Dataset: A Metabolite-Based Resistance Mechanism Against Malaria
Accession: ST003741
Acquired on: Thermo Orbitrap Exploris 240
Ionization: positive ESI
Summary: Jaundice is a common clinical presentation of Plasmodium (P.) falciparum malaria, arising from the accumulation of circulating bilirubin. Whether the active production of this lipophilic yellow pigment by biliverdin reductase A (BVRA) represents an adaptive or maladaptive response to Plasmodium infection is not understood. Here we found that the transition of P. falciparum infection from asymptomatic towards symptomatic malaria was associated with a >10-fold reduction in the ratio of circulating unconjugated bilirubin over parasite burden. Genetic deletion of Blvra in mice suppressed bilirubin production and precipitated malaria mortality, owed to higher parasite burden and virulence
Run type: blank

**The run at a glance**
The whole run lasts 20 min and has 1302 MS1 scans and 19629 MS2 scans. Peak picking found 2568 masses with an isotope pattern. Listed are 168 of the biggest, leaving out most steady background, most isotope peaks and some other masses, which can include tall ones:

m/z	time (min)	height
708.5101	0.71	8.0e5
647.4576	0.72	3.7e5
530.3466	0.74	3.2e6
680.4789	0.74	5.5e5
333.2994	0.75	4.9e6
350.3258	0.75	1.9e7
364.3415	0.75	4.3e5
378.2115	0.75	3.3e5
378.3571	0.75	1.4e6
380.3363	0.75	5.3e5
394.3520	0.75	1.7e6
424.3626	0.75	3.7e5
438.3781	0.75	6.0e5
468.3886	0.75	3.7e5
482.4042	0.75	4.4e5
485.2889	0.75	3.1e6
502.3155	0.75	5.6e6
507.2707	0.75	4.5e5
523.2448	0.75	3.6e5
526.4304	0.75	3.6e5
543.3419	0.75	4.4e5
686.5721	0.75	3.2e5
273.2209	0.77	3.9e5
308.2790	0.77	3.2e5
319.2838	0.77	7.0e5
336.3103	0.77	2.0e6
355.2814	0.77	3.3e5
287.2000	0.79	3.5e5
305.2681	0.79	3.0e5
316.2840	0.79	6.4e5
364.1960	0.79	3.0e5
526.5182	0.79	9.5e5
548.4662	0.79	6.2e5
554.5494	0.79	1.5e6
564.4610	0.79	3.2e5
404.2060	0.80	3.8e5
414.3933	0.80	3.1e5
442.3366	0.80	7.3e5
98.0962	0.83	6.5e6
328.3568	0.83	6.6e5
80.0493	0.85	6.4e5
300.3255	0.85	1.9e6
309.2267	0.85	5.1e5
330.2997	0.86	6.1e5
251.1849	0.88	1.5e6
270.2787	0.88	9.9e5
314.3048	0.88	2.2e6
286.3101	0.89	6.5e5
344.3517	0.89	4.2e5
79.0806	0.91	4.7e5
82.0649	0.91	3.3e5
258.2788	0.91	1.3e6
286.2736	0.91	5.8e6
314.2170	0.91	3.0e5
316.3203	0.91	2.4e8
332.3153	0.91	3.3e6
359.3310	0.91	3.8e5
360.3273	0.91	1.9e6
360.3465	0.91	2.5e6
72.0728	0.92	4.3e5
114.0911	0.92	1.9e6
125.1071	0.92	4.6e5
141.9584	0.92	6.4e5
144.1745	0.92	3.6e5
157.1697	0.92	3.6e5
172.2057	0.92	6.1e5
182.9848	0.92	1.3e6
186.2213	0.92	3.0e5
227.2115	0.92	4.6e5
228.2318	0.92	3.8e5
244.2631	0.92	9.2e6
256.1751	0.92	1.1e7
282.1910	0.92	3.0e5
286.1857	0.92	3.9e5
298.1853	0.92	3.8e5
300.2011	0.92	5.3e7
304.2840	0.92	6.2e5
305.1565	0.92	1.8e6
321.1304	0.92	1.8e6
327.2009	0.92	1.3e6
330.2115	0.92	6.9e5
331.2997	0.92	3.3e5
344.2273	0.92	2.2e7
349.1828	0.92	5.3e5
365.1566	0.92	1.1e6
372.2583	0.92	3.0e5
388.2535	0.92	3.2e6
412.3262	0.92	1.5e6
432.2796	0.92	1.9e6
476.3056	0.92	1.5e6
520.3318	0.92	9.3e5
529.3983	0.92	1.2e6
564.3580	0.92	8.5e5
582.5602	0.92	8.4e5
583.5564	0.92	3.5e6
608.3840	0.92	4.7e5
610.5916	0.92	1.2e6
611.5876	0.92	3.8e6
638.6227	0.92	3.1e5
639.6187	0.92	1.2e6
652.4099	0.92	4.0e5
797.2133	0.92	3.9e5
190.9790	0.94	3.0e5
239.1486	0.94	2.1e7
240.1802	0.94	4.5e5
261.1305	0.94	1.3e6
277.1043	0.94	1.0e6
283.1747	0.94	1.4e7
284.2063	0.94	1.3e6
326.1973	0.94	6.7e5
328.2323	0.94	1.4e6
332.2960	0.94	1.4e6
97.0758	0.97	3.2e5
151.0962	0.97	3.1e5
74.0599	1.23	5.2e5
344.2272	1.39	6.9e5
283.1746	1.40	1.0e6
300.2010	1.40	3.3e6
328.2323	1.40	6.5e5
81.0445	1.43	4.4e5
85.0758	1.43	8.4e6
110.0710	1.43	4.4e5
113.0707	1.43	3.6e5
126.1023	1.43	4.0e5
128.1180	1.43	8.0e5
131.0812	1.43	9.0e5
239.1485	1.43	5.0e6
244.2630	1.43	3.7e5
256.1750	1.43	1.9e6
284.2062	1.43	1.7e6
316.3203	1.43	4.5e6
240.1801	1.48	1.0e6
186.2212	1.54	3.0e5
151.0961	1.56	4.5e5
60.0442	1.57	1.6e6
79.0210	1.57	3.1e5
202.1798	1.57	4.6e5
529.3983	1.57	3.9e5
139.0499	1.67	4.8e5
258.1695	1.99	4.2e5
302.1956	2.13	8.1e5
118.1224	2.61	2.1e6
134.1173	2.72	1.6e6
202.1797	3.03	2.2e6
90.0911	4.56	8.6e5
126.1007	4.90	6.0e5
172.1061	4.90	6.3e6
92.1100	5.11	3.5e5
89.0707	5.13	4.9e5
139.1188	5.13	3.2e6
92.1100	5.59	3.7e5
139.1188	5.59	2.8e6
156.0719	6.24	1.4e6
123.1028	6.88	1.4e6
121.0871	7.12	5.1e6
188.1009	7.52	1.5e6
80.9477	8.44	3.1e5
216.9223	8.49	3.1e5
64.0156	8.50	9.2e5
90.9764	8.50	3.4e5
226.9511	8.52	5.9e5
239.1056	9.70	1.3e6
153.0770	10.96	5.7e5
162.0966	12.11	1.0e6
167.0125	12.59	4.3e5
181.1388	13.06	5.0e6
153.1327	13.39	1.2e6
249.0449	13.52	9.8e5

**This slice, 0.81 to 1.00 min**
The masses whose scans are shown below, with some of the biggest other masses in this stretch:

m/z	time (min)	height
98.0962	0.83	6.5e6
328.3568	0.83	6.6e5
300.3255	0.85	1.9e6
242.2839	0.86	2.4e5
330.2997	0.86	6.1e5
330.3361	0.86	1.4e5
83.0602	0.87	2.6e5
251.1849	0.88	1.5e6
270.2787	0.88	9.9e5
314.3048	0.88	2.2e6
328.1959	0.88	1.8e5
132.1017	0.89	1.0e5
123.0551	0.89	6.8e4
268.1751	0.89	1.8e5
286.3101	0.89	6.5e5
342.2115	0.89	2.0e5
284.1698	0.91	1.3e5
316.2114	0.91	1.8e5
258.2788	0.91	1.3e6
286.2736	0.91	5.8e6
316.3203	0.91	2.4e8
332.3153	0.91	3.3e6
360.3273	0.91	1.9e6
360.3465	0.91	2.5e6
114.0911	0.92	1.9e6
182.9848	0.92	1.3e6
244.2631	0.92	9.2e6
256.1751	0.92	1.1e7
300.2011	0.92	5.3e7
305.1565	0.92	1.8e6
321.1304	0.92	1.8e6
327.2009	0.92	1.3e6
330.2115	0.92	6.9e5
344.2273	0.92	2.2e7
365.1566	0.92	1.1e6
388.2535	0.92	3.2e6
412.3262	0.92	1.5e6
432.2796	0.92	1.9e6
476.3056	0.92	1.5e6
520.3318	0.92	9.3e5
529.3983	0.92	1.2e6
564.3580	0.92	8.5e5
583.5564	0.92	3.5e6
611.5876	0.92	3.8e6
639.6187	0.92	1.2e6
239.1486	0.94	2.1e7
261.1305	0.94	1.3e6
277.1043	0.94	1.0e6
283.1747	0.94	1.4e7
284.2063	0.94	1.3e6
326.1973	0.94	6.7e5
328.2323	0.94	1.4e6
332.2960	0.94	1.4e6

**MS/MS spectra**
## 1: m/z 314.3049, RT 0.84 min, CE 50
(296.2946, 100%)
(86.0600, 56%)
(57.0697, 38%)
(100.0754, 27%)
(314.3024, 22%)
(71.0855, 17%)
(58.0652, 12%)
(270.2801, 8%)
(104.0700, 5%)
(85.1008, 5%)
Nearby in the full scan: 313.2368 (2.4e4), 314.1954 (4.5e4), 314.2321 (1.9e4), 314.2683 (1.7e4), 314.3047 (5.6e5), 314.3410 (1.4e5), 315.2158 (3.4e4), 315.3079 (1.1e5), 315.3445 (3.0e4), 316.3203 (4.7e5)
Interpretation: Ion C19H40NO2+, likely [M+H]+ of C19H39NO2; structure open. Confidence 0.76.
Peaks:
314.3024: precursor
296.2946: C19H38NO+ (loss of H2O)
104.0700: C4H10NO2+
100.0754: C5H10NO+
86.0600: C4H8NO+
85.1008: C6H13+
71.0855: C5H11+
58.0652: C3H8N+
57.0697: C4H9+

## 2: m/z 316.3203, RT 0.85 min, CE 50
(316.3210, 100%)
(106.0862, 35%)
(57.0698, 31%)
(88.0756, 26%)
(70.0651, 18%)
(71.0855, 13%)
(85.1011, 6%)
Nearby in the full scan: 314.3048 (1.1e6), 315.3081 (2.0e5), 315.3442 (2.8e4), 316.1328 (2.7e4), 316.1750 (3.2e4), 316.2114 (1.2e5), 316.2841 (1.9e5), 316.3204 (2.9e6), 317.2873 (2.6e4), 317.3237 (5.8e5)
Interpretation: Ion formula C19H42NO2+; adduct and structure open. Confidence 1.00.
Peaks:
316.3210: precursor
85.1011: C6H13+
71.0855: C5H11+
57.0698: C4H9+

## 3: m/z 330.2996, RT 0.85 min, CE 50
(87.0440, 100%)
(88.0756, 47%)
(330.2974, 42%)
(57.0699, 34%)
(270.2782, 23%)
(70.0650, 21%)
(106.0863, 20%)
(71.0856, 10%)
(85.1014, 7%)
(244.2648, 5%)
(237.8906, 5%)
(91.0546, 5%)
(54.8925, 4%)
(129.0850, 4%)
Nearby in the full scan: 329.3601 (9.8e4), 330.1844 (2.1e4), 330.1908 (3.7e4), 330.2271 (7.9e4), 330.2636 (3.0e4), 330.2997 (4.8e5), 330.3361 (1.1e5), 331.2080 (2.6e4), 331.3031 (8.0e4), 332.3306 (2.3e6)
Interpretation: Ion formula C19H40NO3+; adduct and structure open. Confidence 0.98.
Candidates for C19H39NO3 [M+H]+, with the chance of each:
CCCCCCCCCCCCCN(CCO)CCOC(C)=O (in silico) 14%
not listed 86%
Peaks:
330.2974: precursor
270.2782: C17H36NO+ (loss of C2H4O2)
106.0863: C4H12NO2+
91.0546: C7H7+
88.0756: C4H10NO+
87.0440: C4H7O2+
85.1014: C6H13+
71.0856: C5H11+
70.0650: C4H8N+
57.0699: C4H9+

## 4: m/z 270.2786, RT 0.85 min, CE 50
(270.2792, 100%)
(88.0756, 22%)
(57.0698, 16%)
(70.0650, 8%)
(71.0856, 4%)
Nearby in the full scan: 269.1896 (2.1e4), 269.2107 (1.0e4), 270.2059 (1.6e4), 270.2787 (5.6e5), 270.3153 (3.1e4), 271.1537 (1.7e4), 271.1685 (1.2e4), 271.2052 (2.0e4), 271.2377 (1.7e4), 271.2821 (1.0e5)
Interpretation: Tentatively 4-tridecylmorpholine, CCCCCCCCCCCCCN1CCOCC1 or a related isomer (C17H35NO, [M+H]+). Confidence 0.68.
Peaks:
270.2792: precursor
88.0756: C4H10NO+
71.0856: C5H11+
70.0650: C4H8N+
57.0698: C4H9+

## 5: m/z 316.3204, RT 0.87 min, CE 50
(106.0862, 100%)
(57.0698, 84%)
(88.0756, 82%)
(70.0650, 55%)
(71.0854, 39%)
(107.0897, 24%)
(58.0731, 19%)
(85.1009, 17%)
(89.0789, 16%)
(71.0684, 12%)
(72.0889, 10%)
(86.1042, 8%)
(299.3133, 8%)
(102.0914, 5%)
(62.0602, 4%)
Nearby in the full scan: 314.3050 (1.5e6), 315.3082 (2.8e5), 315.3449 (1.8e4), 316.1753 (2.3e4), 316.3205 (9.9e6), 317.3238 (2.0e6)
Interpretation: Ion formula C19H42NO2+; adduct and structure open. Confidence 1.00.
Peaks:
85.1009: C6H13+
71.0854: C5H11+
57.0698: C4H9+

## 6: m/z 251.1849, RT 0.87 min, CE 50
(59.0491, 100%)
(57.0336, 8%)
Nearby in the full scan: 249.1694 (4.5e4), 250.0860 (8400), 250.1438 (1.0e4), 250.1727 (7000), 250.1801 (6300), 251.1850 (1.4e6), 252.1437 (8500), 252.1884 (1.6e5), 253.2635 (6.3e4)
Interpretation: Ion formula C12H27O5+; adduct and structure open. Confidence 1.00. Class: Organooxygen compounds. Possibly formed in the source.
Peaks:
59.0491: C3H7O+
57.0336: C3H5O+

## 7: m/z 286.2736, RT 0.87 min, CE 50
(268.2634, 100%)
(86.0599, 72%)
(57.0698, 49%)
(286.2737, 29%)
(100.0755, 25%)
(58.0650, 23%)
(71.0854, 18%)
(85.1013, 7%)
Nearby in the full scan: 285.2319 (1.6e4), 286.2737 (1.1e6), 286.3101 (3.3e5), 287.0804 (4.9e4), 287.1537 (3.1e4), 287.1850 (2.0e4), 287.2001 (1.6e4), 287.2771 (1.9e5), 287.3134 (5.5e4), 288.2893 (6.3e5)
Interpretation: Ion C17H36NO2+, likely [M+H]+ of C17H35NO2; structure open. Confidence 0.88.
Peaks:
286.2737: precursor
268.2634: C17H34NO+ (loss of H2O)
100.0755: C5H10NO+
86.0599: C4H8NO+
85.1013: C6H13+
71.0854: C5H11+
58.0650: C3H8N+
57.0698: C4H9+

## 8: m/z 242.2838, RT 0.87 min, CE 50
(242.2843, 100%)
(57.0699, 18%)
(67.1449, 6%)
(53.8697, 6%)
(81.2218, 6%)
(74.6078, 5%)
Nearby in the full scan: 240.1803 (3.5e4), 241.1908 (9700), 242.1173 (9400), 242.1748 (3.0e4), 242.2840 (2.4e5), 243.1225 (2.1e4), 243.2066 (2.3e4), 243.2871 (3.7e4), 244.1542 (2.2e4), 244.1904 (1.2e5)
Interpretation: Ion formula C16H36N+; adduct and structure open. This scan alone may not settle the call.

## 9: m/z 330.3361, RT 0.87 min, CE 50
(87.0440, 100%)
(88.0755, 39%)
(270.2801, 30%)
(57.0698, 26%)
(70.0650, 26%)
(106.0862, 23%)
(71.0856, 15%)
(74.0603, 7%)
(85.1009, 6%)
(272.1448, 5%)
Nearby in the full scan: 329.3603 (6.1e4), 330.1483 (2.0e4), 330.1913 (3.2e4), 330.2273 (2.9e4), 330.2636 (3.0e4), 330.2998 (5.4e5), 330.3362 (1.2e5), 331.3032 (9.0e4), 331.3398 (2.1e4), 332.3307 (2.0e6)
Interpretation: Ion formula C20H44NO2+; adduct and structure open. Confidence 0.96.
Candidates, with the chance of each:
2-[hexadecyl(2-hydroxyethyl)amino]ethanol, CCCCCCCCCCCCCCCCN(CCO)CCO as [M+H]+ 36%
eicosanoate, CCCCCCCCCCCCCCCCCCCC(=O)O as [M+NH4]+ 4%
not listed 60%
Peaks:
106.0862: C4H12NO2+
88.0755: C4H10NO+
87.0440: C4H7O2+
85.1009: C6H13+
74.0603: C3H8NO+
71.0856: C5H11+
70.0650: C4H8N+
57.0698: C4H9+

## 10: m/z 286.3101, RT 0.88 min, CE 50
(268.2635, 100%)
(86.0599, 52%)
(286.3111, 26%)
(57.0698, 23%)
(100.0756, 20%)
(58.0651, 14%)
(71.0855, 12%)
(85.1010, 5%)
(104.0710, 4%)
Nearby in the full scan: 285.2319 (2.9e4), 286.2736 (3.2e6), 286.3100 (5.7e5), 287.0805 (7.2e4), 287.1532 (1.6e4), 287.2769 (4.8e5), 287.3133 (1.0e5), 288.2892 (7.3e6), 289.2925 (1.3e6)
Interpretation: Ion formula probably C18H40NO+. This spectrum alone may not be enough to confirm it. The spectrum may be mixed.

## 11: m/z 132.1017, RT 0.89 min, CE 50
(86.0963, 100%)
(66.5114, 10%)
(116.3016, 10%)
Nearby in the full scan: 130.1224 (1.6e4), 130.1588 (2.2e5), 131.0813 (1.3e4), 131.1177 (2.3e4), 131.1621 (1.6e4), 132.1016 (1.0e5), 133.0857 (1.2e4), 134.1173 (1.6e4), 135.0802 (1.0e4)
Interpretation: Ion C6H14NO2+, likely [M+H]+ of C6H13NO2; structure open. Confidence 0.80. Class: Carboxylic acids and derivatives. This scan alone may not settle the call.
Peaks:
86.0963: C5H12N+ (loss of CH2O2)

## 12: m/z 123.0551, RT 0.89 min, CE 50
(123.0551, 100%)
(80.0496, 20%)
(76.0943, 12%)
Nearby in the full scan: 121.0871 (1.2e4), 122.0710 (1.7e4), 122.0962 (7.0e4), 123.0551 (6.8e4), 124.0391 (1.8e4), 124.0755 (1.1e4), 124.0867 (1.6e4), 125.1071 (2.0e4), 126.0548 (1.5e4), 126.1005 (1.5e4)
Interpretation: Ion C6H7N2O+, likely [M+H]+ of C6H6N2O; structure open. This scan alone may not settle the call. Confidence 0.79.
Candidates for C6H6N2O [M+H]+, with the chance of each:
Nicotinamide, NC(=O)c1cccnc1 39%
Isonicotinamide, NC(=O)c1ccncc1 7%
4H-pyrrolo[1,2-e][1,2,5]oxadiazine, C1=NOc2cccn2C1 6%
not listed 48%
Peaks:
123.0551: precursor
80.0496: C5H6N+ (loss of HNCO)

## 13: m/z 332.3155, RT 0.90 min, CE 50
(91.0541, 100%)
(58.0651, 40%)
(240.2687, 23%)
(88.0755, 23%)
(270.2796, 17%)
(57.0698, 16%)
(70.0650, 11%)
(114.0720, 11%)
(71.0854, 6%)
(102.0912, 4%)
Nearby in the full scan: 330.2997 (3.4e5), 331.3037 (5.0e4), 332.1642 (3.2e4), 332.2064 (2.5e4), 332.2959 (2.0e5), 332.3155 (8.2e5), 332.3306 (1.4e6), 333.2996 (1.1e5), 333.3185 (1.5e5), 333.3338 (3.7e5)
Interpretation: Ion formula probably C19H42NO3+. Confidence 0.80. The spectrum may be mixed.
Peaks:
270.2796: C17H36NO+ (loss of C2H6O2)
240.2687: C16H34N+ (loss of C3H8O3)
102.0912: C5H12NO+
91.0541: C7H7+
88.0755: C4H10NO+
71.0854: C5H11+
70.0650: C4H8N+
58.0651: C3H8N+
57.0698: C4H9+

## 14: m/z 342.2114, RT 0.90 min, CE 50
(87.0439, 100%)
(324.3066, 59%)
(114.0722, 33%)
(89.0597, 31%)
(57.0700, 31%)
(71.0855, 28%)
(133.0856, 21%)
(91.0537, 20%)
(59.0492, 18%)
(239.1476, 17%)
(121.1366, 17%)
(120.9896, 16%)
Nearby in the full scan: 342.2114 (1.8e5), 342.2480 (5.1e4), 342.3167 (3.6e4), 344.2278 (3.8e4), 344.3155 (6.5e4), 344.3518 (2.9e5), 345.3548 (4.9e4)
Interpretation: Ion C14H32NO8+, likely [M+NH4]+ of C14H28O8; structure open. Confidence 0.74.
Candidates for C14H28O8 [M+NH4]+, with the chance of each:
formylmethyl hexaethylene glycol, O=CCOCCOCCOCCOCCOCCOCCO 46%
not listed 54%
Peaks:
133.0856: C6H13O3+
91.0537: C7H7+
89.0597: C4H9O2+
87.0439: C4H7O2+
71.0855: C5H11+
59.0492: C3H7O+
57.0700: C4H9+

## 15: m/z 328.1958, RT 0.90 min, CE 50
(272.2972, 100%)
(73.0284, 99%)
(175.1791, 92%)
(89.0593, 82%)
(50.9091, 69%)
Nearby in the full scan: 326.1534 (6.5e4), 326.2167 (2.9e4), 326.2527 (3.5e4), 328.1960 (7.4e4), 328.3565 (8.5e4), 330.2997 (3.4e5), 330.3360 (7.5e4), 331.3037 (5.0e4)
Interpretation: Ion formula probably C13H30NO8+. Possibly formed in the source. The spectrum may be mixed.

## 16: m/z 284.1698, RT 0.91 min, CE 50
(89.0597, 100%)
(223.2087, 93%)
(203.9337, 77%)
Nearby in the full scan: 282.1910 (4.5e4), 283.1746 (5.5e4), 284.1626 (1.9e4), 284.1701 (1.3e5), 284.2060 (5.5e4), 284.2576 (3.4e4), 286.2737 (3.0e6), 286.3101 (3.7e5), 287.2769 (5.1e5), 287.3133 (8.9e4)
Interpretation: Ion formula C11H26NO7+; adduct and structure open. This scan alone may not settle the call.

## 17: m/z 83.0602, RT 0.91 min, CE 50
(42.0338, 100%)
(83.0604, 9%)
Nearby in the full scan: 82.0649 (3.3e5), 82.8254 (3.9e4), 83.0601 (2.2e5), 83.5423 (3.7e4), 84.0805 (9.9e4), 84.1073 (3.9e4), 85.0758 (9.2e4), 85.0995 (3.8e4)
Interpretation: Ion formula C4H7N2+; adduct and structure open. This scan alone may not settle the call. Confidence 0.98.
Peaks:
83.0604: precursor
42.0338: C2H4N+ (loss of C2H3N)

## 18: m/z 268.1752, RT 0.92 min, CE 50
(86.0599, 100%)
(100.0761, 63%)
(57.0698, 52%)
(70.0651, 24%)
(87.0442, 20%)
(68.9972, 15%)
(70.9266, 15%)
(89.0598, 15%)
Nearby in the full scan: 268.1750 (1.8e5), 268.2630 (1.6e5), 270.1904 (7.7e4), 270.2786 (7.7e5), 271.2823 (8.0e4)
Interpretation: Ion formula C11H26NO6+; adduct and structure open. This scan alone may not settle the call. Confidence 0.96.
Peaks:
89.0598: C4H9O2+
87.0442: C4H7O2+
68.9972: C3HO2+
57.0698: C4H9+

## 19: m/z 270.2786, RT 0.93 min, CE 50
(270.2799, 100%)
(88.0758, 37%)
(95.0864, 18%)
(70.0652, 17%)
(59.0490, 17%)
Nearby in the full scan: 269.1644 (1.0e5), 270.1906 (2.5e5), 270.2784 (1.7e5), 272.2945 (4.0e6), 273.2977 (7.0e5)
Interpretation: Ion formula C17H36NO+; adduct and structure open. Confidence 0.98.
Candidates for C17H35NO [M+H]+, with the chance of each:
Capsi-amide, CC(=O)NCCCCCCCCCCCCC(C)C 14%
4-tridecylmorpholine, CCCCCCCCCCCCCN1CCOCC1 4%
not listed 82%
Peaks:
270.2799: precursor
95.0864: C7H11+
88.0758: C4H10NO+
70.0652: C4H8N+
59.0490: C3H7O+

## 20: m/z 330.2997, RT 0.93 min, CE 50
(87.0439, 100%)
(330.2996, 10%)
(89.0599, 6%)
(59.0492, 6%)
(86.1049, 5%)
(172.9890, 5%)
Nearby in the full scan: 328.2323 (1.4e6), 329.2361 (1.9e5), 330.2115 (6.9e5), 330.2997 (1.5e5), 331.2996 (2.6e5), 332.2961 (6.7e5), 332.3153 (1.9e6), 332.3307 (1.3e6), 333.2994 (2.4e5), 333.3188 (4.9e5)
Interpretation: Ion formula C19H40NO3+; adduct and structure open. Confidence 0.98.
Peaks:
330.2996: precursor
87.0439: C4H7O2+
59.0492: C3H7O+

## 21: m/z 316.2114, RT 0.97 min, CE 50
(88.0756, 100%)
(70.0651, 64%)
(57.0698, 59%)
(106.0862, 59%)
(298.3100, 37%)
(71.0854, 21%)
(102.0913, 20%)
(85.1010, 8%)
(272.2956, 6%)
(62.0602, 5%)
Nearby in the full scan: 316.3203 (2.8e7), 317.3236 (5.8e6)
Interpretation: Ion formula C16H30NO5+; adduct and structure open. Confidence 0.99.
Peaks:
85.1010: C6H13+
71.0854: C5H11+
57.0698: C4H9+

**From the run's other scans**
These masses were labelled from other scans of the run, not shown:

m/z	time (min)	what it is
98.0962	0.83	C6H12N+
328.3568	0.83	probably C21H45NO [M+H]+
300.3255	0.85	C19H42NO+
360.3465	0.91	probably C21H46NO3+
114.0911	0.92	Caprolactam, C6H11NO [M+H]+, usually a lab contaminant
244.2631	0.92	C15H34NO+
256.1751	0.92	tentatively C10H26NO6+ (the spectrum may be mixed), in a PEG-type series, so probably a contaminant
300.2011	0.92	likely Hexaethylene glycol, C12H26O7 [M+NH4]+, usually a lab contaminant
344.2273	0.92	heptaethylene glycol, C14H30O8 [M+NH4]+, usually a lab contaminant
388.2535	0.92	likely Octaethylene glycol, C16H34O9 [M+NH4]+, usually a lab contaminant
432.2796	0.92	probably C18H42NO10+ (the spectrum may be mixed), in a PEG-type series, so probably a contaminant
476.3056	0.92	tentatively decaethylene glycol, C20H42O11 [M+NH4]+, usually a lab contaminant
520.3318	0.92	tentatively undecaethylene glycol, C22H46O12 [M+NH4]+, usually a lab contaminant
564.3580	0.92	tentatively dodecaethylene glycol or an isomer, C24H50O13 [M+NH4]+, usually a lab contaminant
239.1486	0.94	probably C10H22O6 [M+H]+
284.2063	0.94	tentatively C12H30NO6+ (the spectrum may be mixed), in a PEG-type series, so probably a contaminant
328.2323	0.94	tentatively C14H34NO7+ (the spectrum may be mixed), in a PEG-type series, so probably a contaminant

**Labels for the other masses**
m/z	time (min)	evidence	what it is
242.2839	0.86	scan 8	probably C16H36N+
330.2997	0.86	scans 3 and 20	C19H40NO3+
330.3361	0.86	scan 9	C20H44NO2+
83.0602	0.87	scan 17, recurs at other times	probably C4H7N2+ (perhaps background, or a peak's tail)
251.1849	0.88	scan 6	C12H27O5+
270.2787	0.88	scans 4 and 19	tentatively 4-tridecylmorpholine or an isomer, C17H35NO [M+H]+, usually a lab contaminant
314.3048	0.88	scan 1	probably C19H39NO2 [M+H]+
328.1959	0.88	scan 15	tentatively C13H30NO8+ (the spectrum may be mixed)
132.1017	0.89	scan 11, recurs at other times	probably C6H13NO2 [M+H]+ (perhaps background, or a peak's tail)
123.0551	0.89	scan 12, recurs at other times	probably C6H6N2O [M+H]+ (perhaps background, or a peak's tail)
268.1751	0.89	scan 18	probably C11H26NO6+
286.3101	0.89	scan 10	tentatively C18H40NO+ (the spectrum may be mixed)
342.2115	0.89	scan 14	probably C14H28O8 [M+NH4]+, in a PEG-type series, so probably a contaminant
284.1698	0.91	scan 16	probably C11H26NO7+
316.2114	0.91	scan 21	C16H30NO5+
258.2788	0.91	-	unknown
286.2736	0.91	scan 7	probably C17H35NO2 [M+H]+
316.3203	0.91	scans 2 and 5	C19H42NO2+
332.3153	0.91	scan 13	tentatively C19H42NO3+ (the spectrum may be mixed)
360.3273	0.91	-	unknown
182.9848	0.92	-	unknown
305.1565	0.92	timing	probably [M+Na]+ of the molecule that gives 300.2011 (likely Hexaethylene glycol), usually a lab contaminant
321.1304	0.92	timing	probably [M+K]+ of the molecule that gives 300.2011 (likely Hexaethylene glycol), usually a lab contaminant
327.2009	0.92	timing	probably [M+H]+ of the molecule that gives 344.2273 (heptaethylene glycol), usually a lab contaminant
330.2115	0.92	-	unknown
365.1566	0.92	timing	probably [M+K]+ of the molecule that gives 344.2273 (heptaethylene glycol), usually a lab contaminant
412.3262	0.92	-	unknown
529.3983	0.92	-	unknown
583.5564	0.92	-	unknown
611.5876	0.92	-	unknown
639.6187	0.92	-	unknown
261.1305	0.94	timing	probably [M+Na]+ of the molecule that gives 239.1486 (C10H22O6)
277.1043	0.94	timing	probably [M+K]+ of the molecule that gives 239.1486 (C10H22O6)
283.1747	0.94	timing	probably [M+H]+ of the molecule that gives 300.2011 (likely Hexaethylene glycol), usually a lab contaminant
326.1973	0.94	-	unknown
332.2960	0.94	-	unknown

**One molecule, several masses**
- At 0.92 min, 4 masses probably come from one molecule, likely Hexaethylene glycol (C12H26O7), usually a lab contaminant: 300.2011 [M+NH4]+, 283.1747 [M+H]+, 305.1565 [M+Na]+ and 321.1304 [M+K]+.
- At 0.92 min, 3 masses probably come from one molecule, heptaethylene glycol (C14H30O8), usually a lab contaminant: 344.2273 [M+NH4]+, 327.2009 [M+H]+ and 365.1566 [M+K]+.
- At 0.94 min, 3 masses probably come from one molecule, C10H22O6: 239.1486 [M+H]+, 261.1305 [M+Na]+ and 277.1043 [M+K]+.